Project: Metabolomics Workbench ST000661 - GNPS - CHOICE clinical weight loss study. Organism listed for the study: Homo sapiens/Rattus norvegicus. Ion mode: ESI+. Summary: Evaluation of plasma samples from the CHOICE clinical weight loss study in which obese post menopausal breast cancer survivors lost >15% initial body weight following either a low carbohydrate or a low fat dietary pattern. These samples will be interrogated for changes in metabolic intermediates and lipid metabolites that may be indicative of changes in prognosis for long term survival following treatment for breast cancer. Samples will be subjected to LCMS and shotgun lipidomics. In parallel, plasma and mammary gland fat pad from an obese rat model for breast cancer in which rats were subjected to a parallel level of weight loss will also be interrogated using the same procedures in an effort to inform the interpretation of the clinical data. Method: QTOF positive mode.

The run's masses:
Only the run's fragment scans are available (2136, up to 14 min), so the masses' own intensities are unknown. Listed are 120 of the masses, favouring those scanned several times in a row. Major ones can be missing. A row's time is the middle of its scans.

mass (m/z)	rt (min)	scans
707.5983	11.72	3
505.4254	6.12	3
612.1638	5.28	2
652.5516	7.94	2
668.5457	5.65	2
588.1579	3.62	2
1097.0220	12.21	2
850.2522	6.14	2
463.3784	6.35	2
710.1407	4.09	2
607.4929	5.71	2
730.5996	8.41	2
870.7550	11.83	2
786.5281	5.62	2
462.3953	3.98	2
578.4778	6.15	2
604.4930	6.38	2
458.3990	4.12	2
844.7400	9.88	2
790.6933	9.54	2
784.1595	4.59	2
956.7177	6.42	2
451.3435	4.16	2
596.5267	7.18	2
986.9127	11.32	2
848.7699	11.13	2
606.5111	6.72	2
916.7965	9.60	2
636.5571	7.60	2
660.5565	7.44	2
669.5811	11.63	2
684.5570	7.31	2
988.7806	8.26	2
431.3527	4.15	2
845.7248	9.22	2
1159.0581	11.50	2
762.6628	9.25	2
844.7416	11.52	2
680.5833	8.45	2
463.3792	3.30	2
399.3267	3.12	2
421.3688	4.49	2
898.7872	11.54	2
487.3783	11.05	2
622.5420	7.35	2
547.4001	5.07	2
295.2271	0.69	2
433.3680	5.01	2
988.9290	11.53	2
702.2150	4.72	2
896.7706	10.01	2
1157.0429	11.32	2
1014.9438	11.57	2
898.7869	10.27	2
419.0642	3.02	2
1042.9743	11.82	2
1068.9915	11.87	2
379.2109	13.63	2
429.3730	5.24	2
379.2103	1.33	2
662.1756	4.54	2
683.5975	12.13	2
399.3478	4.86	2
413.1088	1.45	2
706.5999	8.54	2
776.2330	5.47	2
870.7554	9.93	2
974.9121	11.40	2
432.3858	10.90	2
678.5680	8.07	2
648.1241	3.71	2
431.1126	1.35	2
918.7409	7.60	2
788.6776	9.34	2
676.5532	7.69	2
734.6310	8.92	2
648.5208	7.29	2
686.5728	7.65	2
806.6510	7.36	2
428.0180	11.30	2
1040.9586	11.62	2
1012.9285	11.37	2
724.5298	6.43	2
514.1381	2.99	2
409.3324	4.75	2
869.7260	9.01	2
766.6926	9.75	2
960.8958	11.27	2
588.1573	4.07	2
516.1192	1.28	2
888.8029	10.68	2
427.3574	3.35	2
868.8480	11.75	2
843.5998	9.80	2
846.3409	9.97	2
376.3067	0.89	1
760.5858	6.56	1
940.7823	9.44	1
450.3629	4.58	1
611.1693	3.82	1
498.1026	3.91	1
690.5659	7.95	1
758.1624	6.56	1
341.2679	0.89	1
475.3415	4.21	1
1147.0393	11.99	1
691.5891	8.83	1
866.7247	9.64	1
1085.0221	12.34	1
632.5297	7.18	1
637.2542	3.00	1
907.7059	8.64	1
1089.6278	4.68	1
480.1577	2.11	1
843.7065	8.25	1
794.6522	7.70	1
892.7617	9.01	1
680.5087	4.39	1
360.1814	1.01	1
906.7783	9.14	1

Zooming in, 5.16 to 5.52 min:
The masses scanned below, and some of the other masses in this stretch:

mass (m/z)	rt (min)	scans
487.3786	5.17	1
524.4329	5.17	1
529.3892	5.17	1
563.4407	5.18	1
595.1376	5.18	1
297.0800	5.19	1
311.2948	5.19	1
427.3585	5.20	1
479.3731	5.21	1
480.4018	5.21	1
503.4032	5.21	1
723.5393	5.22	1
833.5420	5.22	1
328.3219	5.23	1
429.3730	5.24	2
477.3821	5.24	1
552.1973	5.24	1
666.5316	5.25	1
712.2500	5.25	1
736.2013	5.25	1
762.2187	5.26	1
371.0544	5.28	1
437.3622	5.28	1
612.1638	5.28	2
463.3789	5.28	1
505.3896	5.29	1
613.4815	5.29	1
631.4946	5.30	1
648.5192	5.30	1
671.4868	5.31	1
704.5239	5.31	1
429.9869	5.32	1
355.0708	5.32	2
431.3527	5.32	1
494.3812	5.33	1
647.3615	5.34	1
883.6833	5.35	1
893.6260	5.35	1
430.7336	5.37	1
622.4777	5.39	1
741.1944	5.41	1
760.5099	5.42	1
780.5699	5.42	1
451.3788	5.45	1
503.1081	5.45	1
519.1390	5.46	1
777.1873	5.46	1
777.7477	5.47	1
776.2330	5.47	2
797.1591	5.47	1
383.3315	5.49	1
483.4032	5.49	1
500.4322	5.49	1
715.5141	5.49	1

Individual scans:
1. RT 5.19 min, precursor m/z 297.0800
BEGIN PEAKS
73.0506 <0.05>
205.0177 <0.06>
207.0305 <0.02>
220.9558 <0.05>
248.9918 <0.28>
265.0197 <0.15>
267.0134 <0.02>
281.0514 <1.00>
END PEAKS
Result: Reads as siloxane background ion.

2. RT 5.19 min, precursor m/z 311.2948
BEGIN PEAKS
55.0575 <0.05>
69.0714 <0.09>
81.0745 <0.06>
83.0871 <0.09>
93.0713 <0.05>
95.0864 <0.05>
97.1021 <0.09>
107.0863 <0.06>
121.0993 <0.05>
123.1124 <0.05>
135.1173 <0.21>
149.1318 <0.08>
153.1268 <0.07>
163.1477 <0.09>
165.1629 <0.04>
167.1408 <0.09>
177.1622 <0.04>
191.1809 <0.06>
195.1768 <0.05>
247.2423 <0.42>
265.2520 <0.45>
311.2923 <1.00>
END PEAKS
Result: Losses from the precursor: C2H6O to 265.2520. Formula candidates: C20H39O2+ 0.83. If right, neutral C20H38O2, [M+H]+. Under C20H39O2+: assigned ions: 265.2520 C18H33O+, 247.2423 C18H31+, 163.1477 C12H19+, 153.1268 C10H17O+, 149.1318 C11H17+, 135.1173 C10H15+, 107.0863 C8H11+, 97.1021 C7H13+, 95.0864 C7H11+.

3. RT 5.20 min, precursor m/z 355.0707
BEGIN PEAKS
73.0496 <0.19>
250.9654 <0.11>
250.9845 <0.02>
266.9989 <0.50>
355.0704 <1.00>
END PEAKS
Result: Reads as siloxane background ion.

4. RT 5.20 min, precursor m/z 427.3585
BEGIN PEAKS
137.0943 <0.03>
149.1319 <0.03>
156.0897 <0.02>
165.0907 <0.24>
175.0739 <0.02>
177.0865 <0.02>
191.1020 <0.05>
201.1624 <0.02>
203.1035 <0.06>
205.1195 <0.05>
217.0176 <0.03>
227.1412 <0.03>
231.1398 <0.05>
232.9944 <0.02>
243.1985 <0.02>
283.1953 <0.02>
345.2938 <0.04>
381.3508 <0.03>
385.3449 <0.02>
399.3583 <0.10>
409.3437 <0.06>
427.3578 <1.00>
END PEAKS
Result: Tentative composition C29H47O2+.

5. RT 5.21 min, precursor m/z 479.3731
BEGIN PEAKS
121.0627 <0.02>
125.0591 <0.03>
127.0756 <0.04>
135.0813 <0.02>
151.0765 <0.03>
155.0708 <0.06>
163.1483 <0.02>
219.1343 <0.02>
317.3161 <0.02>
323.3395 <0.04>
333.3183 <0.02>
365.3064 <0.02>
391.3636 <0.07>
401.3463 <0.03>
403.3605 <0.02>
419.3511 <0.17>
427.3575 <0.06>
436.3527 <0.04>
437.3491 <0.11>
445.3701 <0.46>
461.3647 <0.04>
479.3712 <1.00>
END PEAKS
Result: Tentative composition C29H51O5+.

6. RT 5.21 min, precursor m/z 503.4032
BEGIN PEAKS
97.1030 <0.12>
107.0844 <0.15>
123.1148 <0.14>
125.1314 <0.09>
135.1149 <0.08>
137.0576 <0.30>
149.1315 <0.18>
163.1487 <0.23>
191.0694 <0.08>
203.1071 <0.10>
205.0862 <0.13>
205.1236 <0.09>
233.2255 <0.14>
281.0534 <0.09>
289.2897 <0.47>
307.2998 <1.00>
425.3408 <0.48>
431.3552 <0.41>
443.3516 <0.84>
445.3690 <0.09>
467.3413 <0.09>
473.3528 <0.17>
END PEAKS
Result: Small ions: 163.1487 C12H19+.

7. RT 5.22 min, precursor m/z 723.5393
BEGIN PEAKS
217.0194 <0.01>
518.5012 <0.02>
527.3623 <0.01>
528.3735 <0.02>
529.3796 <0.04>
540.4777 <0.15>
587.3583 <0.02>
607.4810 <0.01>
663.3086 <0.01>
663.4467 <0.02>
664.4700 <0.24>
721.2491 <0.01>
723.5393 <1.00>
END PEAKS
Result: Probably SM 34:2;O2, C39H77N2O6P, as [M+Na]+.
Assigned peaks: m/z 529.3796 C28H54N2O5P+; m/z 664.4700 C36H68NNaO6P+; m/z 723.5393 C39H77N2NaO6P+ (precursor)

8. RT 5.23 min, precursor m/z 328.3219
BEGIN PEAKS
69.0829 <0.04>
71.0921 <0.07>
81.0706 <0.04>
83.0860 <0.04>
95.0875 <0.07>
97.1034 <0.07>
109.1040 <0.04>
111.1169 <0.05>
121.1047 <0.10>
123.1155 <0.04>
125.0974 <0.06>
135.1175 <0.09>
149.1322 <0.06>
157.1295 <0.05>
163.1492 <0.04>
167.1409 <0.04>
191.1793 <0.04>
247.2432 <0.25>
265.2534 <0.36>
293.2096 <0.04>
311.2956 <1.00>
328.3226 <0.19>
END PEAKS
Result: Probably FA 18:1 ethyl ester, C20H38O2, as [M+NH4]+.
Assigned peaks: m/z 111.1169 C8H15+; m/z 135.1175 C10H15+; m/z 149.1322 C11H17+; m/z 247.2432 C18H31+; m/z 265.2534 C18H33O+; m/z 311.2956 C20H39O2+; m/z 328.3226 C20H42NO2+ (precursor)

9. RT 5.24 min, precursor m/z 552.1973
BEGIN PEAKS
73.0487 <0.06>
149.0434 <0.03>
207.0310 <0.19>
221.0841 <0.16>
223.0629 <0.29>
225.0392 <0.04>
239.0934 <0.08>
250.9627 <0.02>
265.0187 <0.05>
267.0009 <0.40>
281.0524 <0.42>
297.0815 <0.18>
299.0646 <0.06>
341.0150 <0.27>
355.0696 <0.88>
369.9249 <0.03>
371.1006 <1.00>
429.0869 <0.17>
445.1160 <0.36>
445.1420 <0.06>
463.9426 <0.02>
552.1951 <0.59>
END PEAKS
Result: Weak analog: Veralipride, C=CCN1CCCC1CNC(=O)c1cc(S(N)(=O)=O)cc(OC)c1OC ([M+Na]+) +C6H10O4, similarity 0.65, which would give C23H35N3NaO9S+.

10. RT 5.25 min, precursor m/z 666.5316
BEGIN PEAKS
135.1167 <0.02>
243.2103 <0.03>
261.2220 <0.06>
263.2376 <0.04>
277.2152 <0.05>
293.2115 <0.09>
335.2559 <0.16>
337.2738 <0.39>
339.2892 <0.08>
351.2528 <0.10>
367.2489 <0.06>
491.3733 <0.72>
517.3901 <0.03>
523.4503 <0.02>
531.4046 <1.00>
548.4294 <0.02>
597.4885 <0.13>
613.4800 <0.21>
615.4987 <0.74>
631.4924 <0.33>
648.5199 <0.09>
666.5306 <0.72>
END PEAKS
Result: Tentative composition C39H72NO7+. A better scan would help confirm this.

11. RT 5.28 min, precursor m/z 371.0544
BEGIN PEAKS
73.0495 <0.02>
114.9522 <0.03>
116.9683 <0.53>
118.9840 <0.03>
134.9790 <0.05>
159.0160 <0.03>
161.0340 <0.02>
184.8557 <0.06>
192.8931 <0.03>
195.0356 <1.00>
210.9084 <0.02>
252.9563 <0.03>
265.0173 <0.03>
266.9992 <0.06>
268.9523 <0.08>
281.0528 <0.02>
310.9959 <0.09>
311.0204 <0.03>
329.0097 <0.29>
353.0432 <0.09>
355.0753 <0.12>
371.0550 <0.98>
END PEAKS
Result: Reads as metal adduct ion.

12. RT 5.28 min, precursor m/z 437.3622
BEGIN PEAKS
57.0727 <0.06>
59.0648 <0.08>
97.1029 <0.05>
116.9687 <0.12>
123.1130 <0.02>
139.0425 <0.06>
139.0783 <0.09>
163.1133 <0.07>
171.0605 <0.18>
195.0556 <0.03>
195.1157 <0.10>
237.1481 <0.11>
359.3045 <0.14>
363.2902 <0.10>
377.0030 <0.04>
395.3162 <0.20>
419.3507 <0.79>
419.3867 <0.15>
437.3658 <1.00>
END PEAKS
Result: Tentative composition C27H49O4+.
Assigned peaks: m/z 237.1481 C14H21O3+; m/z 363.2902 C23H39O3+; m/z 395.3162 C24H43O4+; m/z 419.3507 C27H47O3+; m/z 437.3658 C27H49O4+ (precursor)

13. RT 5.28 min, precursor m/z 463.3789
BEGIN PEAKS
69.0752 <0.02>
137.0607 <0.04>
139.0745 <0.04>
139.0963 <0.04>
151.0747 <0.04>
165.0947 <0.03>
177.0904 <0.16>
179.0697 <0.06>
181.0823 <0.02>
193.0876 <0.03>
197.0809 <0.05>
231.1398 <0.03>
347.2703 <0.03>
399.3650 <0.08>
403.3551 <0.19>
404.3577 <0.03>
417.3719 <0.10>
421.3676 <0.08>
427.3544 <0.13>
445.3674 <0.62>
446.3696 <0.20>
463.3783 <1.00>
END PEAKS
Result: C29H51O4+; most likely C29H50O4 as [M+H]+. No structure assigned.
Candidates for C29H50O4 [M+H]+, with the chance of each: CC1=C(C)C(=O)C2(CCC(C)(O)CCCC(C)CCCC(C)CCCC(C)C)OC2(C)C1=O (0.12); Alpha-Tocospiro A, CC(=O)C1(O)C(C)=C(C)C(=O)C12CCC(C)(CCCC(C)CCCC(C)CCCC(C)C)O2 (0.11); CC1=C(CCC(C)(O)CCCC(C)CCCC(C)CCCC(C)C)C(=O)C2(C)OC2(C)C1=O (0.11); CC(=O)C12OC(C)(CCCC(C)CCCC(C)CCCC(C)C)CCC1(O)C(=O)C(C)=C2C (0.05); CC1=C2CCC(C)(CCCC(C)CCCC(C)CCCC(C)C)OC23OC3(C)C(C)(O)C1=O (0.03); something else (0.58)
Assigned peaks: m/z 137.0607 C8H9O2+; m/z 151.0747 C9H11O2+; m/z 177.0904 C11H13O2+; m/z 179.0697 C10H11O3+; m/z 197.0809 C10H13O4+; m/z 231.1398 C15H19O2+; m/z 399.3650 C28H47O+; m/z 417.3719 C28H49O2+; m/z 421.3676 C27H49O3+; m/z 445.3674 C29H49O3+; m/z 463.3783 C29H51O4+ (precursor)

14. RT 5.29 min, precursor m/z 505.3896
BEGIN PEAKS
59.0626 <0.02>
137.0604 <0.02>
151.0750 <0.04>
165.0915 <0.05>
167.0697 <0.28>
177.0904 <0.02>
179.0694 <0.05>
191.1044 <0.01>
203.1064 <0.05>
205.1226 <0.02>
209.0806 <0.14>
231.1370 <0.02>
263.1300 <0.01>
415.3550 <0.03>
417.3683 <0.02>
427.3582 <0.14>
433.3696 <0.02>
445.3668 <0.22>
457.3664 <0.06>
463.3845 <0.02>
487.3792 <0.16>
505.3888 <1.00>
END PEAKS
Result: Tentative composition C31H53O5+. This ion alone may not settle the call.
Assigned peaks: m/z 137.0604 C8H9O2+; m/z 151.0750 C9H11O2+; m/z 165.0915 C10H13O2+; m/z 167.0697 C9H11O3+; m/z 177.0904 C11H13O2+; m/z 203.1064 C13H15O2+; m/z 205.1226 C13H17O2+; m/z 209.0806 C11H13O4+; m/z 231.1370 C15H19O2+; m/z 263.1300 C15H19O4+; m/z 427.3582 C29H47O2+; m/z 433.3696 C28H49O3+; m/z 445.3668 C29H49O3+; m/z 457.3664 C30H49O3+; m/z 487.3792 C31H51O4+; m/z 505.3888 C31H53O5+ (precursor)

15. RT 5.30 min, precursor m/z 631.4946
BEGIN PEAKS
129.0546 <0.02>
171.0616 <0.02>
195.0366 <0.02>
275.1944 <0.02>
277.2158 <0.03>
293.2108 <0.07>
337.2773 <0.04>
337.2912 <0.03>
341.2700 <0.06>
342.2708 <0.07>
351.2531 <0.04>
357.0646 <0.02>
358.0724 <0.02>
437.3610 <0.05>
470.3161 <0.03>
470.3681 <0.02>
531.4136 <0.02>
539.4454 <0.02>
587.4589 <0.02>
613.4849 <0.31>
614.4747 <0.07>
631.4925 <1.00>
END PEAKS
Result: Tentative composition C39H67O6+.
Assigned peaks: m/z 129.0546 C6H9O3+; m/z 277.2158 C18H29O2+; m/z 293.2108 C18H29O3+; m/z 337.2912 C25H37+; m/z 341.2700 C20H37O4+; m/z 351.2531 C21H35O4+; m/z 437.3610 C27H49O4+; m/z 539.4454 C36H59O3+; m/z 613.4849 C39H65O5+; m/z 631.4925 C39H67O6+ (precursor)

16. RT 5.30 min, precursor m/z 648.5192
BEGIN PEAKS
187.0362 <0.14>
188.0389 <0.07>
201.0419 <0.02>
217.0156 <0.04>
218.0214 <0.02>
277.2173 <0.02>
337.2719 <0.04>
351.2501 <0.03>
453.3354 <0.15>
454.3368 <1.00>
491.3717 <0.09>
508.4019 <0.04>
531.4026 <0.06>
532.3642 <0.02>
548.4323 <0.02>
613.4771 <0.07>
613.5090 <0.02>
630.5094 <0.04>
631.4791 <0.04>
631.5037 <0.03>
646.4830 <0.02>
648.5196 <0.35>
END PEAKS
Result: Tentative composition C39H70NO6+. This ion alone may not settle the call. Some main peaks are unassigned, so the spectrum may be mixed.

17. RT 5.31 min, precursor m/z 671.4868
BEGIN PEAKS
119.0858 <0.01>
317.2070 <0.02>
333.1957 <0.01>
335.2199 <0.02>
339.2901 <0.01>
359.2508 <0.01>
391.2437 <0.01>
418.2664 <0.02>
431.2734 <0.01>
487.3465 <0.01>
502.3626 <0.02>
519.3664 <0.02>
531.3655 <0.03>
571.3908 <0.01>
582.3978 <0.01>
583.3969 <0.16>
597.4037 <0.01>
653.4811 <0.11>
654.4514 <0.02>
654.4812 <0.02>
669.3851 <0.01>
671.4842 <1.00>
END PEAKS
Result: Tentative composition C39H68NaO7+.
Assigned peaks: m/z 119.0858 C9H11+; m/z 335.2199 C18H32NaO4+; m/z 391.2437 C21H36NaO5+; m/z 502.3626 C29H51NaO5+•; m/z 531.3655 C30H52NaO6+; m/z 583.3969 C34H56NaO6+; m/z 654.4812 C39H67NaO6+•; m/z 671.4842 C39H68NaO7+ (precursor)

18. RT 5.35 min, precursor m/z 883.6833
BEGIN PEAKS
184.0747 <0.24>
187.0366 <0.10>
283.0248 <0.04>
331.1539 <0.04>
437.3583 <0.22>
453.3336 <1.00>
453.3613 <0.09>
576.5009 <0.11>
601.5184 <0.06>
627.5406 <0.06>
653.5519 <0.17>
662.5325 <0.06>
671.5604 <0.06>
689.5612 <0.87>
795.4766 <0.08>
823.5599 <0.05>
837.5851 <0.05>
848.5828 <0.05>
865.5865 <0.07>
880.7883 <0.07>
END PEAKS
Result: Tentative composition C56H92NaO6+. This ion alone may not settle the call.
Assigned peaks: m/z 187.0366 C9H8NaO3+; m/z 437.3583 C25H50NaO4+; m/z 453.3336 C28H46NaO3+; m/z 689.5612 C48H74NaO+

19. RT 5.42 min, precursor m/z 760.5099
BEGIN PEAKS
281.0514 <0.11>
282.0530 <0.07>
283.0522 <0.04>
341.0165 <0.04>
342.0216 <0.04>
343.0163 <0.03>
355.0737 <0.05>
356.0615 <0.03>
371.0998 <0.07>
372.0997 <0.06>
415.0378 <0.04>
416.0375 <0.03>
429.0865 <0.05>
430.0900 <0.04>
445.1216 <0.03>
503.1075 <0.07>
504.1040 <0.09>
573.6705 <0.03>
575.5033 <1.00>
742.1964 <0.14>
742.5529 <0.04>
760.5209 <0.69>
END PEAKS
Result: PS 34:2, C40H74NO10P, [M+H]+; phosphatidylserine by its class-specific fragments.
Assigned peaks: m/z 282.0530 C12H13NO5P+; m/z 575.5033 C37H67O4+; m/z 760.5209 C40H75NO10P+ (precursor)

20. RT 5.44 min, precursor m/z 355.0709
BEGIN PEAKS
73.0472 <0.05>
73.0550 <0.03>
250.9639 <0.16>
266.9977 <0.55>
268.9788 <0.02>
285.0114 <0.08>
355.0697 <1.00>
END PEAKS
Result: Reads as siloxane background ion.

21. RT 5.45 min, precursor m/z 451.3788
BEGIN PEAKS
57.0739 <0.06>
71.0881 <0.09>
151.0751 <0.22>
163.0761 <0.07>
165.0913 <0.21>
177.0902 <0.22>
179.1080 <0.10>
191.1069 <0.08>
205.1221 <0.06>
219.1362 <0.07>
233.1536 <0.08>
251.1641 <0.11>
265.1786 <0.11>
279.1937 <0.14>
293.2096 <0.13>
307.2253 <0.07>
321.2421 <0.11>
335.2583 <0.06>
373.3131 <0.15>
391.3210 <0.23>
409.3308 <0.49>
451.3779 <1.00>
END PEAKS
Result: Tentative composition C28H51O4+. A better scan would help confirm this.
Assigned peaks: m/z 151.0751 C9H11O2+; m/z 163.0761 C10H11O2+; m/z 165.0913 C10H13O2+; m/z 179.1080 C11H15O2+; m/z 191.1069 C12H15O2+; m/z 205.1221 C13H17O2+; m/z 233.1536 C15H21O2+; m/z 251.1641 C15H23O3+; m/z 321.2421 C20H33O3+; m/z 335.2583 C21H35O3+; m/z 373.3131 C25H41O2+; m/z 391.3210 C25H43O3+; m/z 409.3308 C25H45O4+; m/z 451.3779 C28H51O4+ (precursor)

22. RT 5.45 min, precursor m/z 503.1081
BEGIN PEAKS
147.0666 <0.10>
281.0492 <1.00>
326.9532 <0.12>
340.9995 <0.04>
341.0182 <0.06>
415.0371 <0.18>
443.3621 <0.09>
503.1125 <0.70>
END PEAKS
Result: Reads as siloxane background ion. A better scan would help confirm this.

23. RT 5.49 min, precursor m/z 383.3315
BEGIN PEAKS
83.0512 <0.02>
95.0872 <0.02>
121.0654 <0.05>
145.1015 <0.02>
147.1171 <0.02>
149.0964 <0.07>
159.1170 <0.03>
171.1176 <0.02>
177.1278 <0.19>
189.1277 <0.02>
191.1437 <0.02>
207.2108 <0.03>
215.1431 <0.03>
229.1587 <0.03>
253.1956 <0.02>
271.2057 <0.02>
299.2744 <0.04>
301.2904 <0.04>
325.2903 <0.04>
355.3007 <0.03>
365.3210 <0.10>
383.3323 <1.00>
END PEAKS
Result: The ion is C27H43O+. Class: Steroids and steroid derivatives.
Assigned peaks: m/z 121.0654 C8H9O+; m/z 145.1015 C11H13+; m/z 147.1171 C11H15+; m/z 149.0964 C10H13O+; m/z 159.1170 C12H15+; m/z 171.1176 C13H15+; m/z 177.1278 C12H17O+; m/z 189.1277 C13H17O+; m/z 191.1437 C13H19O+; m/z 207.2108 C15H27+; m/z 215.1431 C15H19O+; m/z 229.1587 C16H21O+; m/z 253.1956 C19H25+; m/z 271.2057 C19H27O+; m/z 299.2744 C22H35+; m/z 301.2904 C22H37+; m/z 325.2903 C24H37+; m/z 355.3007 C25H39O+; m/z 365.3210 C27H41+; m/z 383.3323 C27H43O+ (precursor)

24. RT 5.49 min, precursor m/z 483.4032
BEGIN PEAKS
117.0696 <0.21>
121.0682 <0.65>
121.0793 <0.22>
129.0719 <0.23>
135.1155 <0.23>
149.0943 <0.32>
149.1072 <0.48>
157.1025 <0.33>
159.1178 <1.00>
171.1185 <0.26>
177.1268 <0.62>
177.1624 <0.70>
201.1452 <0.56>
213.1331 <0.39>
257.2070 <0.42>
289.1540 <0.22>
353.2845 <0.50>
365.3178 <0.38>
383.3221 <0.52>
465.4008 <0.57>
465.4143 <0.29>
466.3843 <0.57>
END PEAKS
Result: Tentative composition C29H55O5+. This ion alone may not settle the call.

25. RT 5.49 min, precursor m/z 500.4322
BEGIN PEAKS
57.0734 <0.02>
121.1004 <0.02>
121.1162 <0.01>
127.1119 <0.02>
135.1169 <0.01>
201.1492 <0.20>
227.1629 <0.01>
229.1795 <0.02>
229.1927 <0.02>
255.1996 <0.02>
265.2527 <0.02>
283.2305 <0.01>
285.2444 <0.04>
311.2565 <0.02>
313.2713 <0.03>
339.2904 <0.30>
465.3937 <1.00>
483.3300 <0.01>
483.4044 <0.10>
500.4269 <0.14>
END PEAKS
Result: DG 8:0_18:1, C29H54O5, [M+NH4]+; diacylglycerol by its class-specific fragments.
Assigned peaks: m/z 201.1492 C11H21O3+; m/z 285.2444 C17H33O3+; m/z 339.2904 C21H39O3+; m/z 465.3937 C29H53O4+; m/z 483.4044 C29H55O5+; m/z 500.4269 C29H58NO5+ (precursor)

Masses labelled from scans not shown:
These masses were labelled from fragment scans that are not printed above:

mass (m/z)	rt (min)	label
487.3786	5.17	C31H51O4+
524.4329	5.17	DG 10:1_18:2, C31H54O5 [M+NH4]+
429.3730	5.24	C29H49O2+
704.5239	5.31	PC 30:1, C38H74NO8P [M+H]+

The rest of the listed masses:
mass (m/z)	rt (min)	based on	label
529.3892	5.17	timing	probably [M+Na]+ of the molecule that gives 524.4329 (DG 10:1_18:2)
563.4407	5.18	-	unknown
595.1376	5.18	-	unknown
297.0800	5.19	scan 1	probably a siloxane background ion
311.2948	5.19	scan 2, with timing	probably [M+H]+ of the molecule that gives 328.3219 (likely FA 18:1 ethyl ester)
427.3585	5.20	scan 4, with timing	probably [M+H-2H2O]+ of the molecule that gives 463.3789 (C29H50O4)
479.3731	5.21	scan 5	tentatively C29H51O5+
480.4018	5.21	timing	probably [M+NH4]+ of the molecule that gives 463.3789 (C29H50O4)
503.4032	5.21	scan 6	unknown
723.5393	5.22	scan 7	likely SM 34:2;O2, C39H77N2O6P [M+Na]+
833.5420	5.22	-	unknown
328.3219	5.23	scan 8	likely FA 18:1 ethyl ester, C20H38O2 [M+NH4]+
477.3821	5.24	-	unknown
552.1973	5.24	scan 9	unknown
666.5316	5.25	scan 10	tentatively C39H72NO7+
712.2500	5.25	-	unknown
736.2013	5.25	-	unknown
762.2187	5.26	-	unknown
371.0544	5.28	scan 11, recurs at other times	probably a metal adduct ion (perhaps background, or a peak's tail)
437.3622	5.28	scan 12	tentatively C27H49O4+
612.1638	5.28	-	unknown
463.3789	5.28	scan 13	probably C29H50O4 [M+H]+
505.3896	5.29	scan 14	tentatively C31H53O5+
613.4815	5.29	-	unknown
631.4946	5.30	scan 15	tentatively C39H67O6+
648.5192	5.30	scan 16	tentatively C39H70NO6+ (the spectrum may be mixed)
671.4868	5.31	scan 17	tentatively C39H68NaO7+
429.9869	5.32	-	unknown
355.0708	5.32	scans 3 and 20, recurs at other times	probably a siloxane background ion (perhaps background, or a peak's tail)
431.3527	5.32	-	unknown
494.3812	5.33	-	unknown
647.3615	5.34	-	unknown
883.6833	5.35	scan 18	tentatively C56H92NaO6+
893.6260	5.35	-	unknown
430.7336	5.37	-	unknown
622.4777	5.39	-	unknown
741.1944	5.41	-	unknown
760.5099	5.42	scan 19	PS 34:2, C40H74NO10P [M+H]+
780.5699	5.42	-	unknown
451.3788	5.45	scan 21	tentatively C28H51O4+
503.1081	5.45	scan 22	probably a siloxane background ion
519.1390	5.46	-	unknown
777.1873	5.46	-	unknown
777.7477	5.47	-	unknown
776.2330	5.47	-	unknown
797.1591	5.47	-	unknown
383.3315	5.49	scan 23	C27H43O+
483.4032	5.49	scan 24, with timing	probably [M+H]+ of the molecule that gives 500.4322 (DG 8:0_18:1)
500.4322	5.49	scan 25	DG 8:0_18:1, C29H54O5 [M+NH4]+
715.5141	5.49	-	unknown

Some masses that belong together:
- At 5.17 min, 2 masses probably come from one molecule, DG 10:1_18:2 (C31H54O5): 524.4329 [M+NH4]+ and 529.3892 [M+Na]+.
- At 5.23 min, 2 masses probably come from one molecule, likely FA 18:1 ethyl ester (C20H38O2): 328.3219 [M+NH4]+ and 311.2948 [M+H]+.
- At 5.28 min, 3 masses probably come from one molecule, C29H50O4: 463.3789 [M+H]+, 480.4018 [M+NH4]+ and 427.3585 [M+H-2H2O]+.
- At 5.49 min, 2 masses probably come from one molecule, DG 8:0_18:1 (C29H54O5): 500.4322 [M+NH4]+ and 483.4032 [M+H]+.